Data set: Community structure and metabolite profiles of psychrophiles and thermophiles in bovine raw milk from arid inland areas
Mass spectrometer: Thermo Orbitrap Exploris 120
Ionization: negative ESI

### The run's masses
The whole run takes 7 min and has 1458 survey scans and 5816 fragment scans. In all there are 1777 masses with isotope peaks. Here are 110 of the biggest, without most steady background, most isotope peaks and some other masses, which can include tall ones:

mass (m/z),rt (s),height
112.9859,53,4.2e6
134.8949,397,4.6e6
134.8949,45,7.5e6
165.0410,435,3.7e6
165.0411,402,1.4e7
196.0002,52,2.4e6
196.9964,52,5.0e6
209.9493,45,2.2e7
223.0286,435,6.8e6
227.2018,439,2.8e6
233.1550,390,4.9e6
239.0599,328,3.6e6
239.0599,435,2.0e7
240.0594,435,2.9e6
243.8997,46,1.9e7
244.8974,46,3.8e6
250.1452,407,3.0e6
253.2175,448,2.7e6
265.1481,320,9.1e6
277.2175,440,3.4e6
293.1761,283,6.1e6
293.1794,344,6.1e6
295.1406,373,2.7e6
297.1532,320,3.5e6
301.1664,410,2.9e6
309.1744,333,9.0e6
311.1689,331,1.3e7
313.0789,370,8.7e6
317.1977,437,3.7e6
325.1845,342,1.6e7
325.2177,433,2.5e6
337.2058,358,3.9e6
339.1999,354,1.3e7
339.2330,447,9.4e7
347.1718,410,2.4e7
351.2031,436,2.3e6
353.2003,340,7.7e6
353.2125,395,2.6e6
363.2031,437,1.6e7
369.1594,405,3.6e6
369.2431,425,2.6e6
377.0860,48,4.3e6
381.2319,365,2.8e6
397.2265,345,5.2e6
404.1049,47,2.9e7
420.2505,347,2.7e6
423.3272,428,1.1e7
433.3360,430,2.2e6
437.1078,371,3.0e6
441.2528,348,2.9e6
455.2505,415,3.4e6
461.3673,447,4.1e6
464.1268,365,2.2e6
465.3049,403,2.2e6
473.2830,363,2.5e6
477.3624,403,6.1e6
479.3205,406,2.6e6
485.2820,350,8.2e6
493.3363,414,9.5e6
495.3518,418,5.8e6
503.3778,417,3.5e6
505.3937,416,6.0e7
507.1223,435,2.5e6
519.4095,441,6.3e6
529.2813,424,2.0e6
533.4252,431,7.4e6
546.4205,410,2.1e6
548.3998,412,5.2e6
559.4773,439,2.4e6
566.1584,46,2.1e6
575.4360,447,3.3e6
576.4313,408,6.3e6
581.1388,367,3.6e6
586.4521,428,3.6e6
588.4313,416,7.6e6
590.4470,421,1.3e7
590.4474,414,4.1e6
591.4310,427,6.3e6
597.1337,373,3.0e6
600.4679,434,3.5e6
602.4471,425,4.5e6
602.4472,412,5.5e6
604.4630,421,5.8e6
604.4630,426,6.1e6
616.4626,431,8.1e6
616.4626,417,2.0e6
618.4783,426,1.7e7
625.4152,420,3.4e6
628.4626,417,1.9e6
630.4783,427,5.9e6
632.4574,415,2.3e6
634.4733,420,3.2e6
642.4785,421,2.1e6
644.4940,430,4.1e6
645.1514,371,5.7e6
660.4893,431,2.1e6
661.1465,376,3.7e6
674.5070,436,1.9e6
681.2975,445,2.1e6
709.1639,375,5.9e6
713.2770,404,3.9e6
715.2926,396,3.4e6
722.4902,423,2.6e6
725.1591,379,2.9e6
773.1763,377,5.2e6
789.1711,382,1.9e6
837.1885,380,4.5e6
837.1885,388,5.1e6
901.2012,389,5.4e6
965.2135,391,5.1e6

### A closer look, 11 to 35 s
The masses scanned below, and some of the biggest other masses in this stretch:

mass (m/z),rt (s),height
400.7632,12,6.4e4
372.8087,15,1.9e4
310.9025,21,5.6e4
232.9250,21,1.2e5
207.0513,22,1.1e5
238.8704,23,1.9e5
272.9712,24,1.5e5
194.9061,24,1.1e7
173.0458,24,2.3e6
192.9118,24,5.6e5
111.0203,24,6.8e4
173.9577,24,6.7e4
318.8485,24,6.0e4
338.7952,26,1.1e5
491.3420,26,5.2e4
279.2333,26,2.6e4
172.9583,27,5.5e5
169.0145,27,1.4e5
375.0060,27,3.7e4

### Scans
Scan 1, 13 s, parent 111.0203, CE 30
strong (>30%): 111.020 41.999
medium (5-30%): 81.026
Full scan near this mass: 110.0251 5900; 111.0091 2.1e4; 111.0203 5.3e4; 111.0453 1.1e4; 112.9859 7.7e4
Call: Likely formula C4H4N2O2 ([M-H]-, ion C4H3N2O2-).
Fragment ions: 41.999 = CNO- (C3H3NO lost); 111.020 = precursor

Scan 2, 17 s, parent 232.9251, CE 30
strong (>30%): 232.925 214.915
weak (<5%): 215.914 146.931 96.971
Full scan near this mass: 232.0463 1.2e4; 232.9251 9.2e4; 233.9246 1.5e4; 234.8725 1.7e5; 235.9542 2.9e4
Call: Reads as inorganic or metal-containing ion.

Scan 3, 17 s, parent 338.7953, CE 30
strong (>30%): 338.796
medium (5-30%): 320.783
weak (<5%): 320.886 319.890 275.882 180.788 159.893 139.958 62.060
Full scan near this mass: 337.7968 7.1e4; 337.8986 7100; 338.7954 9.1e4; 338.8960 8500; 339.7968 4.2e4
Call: Reads as inorganic or metal-containing ion.

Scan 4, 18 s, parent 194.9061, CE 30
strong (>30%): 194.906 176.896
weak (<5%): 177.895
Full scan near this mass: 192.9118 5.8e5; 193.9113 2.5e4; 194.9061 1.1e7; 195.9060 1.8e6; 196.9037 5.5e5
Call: Reads as inorganic or metal-containing ion.

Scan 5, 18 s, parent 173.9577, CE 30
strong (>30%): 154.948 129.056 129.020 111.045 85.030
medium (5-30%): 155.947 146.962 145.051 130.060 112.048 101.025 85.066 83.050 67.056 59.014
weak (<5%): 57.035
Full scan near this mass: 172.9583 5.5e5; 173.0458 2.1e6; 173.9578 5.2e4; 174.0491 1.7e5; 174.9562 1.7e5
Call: Unknown. The spectrum may be mixed.

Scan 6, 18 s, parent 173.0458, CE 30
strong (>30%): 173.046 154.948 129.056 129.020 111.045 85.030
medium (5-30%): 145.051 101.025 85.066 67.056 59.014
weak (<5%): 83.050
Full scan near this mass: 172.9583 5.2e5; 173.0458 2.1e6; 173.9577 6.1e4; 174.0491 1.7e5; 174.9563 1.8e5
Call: Likely formula C7H10O5 ([M-H]-, ion C7H9O5-).
Fragment ions: 59.014 = C2H3O2- (C5H6O3 lost); 67.056 = C5H7- (C2H2O5 lost); 83.050 = C5H7O- (C2H2O4 lost); 85.030 = C4H5O2- (C3H4O3 lost); 85.066 = C5H9O- (C2O4 lost); 101.025 = C4H5O3- (C3H4O2 lost); 111.045 = C6H7O2- (CH2O3 lost); 129.020 = C5H5O4- (C2H4O lost); 129.056 = C6H9O3- (CO2 lost); 145.051 = C6H9O4- (CO lost); 173.046 = precursor
Chance of each structure for C7H10O5 [M-H]-: 2-Oxoheptanedioic acid, O=C(O)CCCCC(=O)C(=O)O (30%); C=C(C(=O)O)C(O)CCC(=O)O (in silico) (5%); 2-(2-oxoethyl)pentanedioic acid, O=CCC(CCC(=O)O)C(=O)O (4%); O=C(O)CCC1OC(=O)CC1O (in silico) (3%); other (58%)

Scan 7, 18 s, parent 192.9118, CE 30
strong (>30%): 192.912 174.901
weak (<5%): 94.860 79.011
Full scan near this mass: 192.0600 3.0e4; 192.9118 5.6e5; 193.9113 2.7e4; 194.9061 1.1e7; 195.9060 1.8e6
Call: Reads as inorganic or metal-containing ion. This scan alone may not settle the call.

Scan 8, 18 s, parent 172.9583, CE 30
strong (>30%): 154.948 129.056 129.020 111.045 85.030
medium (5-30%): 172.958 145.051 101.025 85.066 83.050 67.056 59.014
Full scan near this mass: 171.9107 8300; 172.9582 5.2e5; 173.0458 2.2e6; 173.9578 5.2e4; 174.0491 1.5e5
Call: Neutral losses: H2O to 154.948. The spectrum may be mixed.

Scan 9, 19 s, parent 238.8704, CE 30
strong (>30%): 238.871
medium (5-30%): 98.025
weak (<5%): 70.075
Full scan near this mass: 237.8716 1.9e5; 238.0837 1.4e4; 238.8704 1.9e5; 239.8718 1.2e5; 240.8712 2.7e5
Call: Reads as inorganic or metal-containing ion. This scan alone may not settle the call.

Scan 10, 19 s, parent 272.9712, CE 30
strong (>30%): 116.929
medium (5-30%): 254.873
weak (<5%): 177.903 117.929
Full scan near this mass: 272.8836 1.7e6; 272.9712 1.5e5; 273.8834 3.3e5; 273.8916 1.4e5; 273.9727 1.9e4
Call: Reads as inorganic or metal-containing ion. The spectrum may be mixed.

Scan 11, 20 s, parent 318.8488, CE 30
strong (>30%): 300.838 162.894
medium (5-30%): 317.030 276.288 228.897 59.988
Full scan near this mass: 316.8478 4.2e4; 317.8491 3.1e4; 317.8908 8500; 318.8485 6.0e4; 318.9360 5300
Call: Reads as inorganic or metal-containing ion.

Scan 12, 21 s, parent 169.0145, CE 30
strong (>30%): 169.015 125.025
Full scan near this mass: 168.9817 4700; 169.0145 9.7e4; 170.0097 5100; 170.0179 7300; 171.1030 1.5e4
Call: Likely formula C7H6O5 ([M-H]-, ion C7H5O5-).
Fragment ions: 125.025 = C6H5O3- (CO2 lost); 169.015 = precursor
Chance of each structure for C7H6O5 [M-H]-: Gallic acid, O=C(O)c1cc(O)c(O)c(O)c1 (37%); Phloroglucinol carboxylic acid, O=C(O)c1c(O)cc(O)cc1O (10%); other (53%)

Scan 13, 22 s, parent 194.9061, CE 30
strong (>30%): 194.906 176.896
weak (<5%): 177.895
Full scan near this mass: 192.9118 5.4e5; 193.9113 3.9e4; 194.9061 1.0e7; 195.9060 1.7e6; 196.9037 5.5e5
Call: Reads as inorganic or metal-containing ion.

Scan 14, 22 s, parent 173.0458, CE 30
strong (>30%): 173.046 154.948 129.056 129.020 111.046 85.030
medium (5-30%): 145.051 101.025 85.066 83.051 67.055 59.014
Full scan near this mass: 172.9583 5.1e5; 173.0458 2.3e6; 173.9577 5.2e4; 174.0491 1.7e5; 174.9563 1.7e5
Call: Likely formula C7H10O5 ([M-H]-, ion C7H9O5-).
Fragment ions: 59.014 = C2H3O2- (C5H6O3 lost); 67.055 = C5H7- (C2H2O5 lost); 83.051 = C5H7O- (C2H2O4 lost); 85.030 = C4H5O2- (C3H4O3 lost); 85.066 = C5H9O- (C2O4 lost); 101.025 = C4H5O3- (C3H4O2 lost); 111.046 = C6H7O2- (CH2O3 lost); 129.020 = C5H5O4- (C2H4O lost); 129.056 = C6H9O3- (CO2 lost); 145.051 = C6H9O4- (CO lost); 173.046 = precursor
Chance of each structure for C7H10O5 [M-H]-: 2-Oxoheptanedioic acid, O=C(O)CCCCC(=O)C(=O)O (30%); C=C(C(=O)O)C(O)CCC(=O)O (in silico) (5%); 2-(2-oxoethyl)pentanedioic acid, O=CCC(CCC(=O)O)C(=O)O (4%); O=C(O)CCC1OC(=O)CC1O (in silico) (3%); other (58%)

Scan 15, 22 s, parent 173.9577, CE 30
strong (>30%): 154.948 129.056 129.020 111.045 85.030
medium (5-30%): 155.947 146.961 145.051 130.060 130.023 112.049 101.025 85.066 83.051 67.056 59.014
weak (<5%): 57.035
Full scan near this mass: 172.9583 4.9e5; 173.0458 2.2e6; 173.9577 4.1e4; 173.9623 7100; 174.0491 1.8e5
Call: No annotation. The spectrum may be mixed.

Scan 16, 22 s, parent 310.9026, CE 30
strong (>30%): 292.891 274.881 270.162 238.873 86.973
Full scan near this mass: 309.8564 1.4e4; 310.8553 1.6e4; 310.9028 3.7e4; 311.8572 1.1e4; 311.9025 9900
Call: Reads as inorganic or metal-containing ion.

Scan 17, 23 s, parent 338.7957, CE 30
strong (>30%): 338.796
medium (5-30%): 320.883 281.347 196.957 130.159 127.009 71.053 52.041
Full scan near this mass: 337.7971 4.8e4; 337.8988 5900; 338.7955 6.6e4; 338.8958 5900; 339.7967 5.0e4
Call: Reads as inorganic or metal-containing ion. This scan alone may not settle the call.

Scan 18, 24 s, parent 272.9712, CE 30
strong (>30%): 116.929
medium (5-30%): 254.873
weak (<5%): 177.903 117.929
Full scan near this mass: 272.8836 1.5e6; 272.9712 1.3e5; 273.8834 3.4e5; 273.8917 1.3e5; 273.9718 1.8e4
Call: Reads as inorganic or metal-containing ion. The spectrum may be mixed.

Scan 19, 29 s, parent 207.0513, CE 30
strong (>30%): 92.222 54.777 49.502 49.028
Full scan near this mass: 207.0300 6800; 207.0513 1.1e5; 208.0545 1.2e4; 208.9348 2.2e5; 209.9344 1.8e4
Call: Ion formula C7H11O7-; adduct and structure open. This scan alone may not settle the call. Some main peaks are unassigned, so the spectrum may be mixed.

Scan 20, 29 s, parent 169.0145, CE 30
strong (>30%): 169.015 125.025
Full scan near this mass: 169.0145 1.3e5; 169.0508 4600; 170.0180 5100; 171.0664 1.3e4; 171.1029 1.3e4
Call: Ion formula C7H5O5-; adduct and structure open.
Fragment ions: 125.025 = C6H5O3- (CO2 lost); 169.015 = precursor

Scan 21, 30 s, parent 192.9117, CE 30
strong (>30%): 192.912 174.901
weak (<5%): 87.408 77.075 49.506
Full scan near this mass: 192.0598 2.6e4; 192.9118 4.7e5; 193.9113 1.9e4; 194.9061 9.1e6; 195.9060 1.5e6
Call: Reads as inorganic or metal-containing ion. This scan alone may not settle the call.

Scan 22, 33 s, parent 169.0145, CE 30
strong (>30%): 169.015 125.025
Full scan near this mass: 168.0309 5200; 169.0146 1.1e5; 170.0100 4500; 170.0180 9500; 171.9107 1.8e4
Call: Ion formula C7H5O5-; adduct and structure open. This scan alone may not settle the call.
Fragment ions: 125.025 = C6H5O3- (CO2 lost); 169.015 = precursor

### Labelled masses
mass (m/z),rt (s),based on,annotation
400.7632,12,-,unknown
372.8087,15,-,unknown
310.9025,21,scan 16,probably an inorganic or metal-containing ion
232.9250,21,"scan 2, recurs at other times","probably an inorganic or metal-containing ion (perhaps background, or a peak's tail)"
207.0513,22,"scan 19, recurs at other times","probably C7H11O7- (the spectrum may be mixed) (perhaps background, or a peak's tail)"
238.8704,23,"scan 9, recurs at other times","probably an inorganic or metal-containing ion (perhaps background, or a peak's tail)"
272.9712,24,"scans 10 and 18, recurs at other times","probably an inorganic or metal-containing ion (perhaps background, or a peak's tail)"
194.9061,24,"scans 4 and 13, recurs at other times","probably an inorganic or metal-containing ion (perhaps background, or a peak's tail)"
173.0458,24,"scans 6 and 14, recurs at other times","probably C7H10O5 [M-H]- (perhaps background, or a peak's tail)"
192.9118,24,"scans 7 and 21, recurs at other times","probably an inorganic or metal-containing ion (perhaps background, or a peak's tail)"
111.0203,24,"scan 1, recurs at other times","probably C4H4N2O2 [M-H]- (perhaps background, or a peak's tail)"
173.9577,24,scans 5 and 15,unknown
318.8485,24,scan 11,probably an inorganic or metal-containing ion
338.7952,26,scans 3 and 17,probably an inorganic or metal-containing ion
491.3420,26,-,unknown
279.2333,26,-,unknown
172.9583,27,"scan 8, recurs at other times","unknown (perhaps background, or a peak's tail)"
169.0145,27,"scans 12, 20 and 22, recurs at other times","probably C7H6O5 [M-H]- (perhaps background, or a peak's tail)"
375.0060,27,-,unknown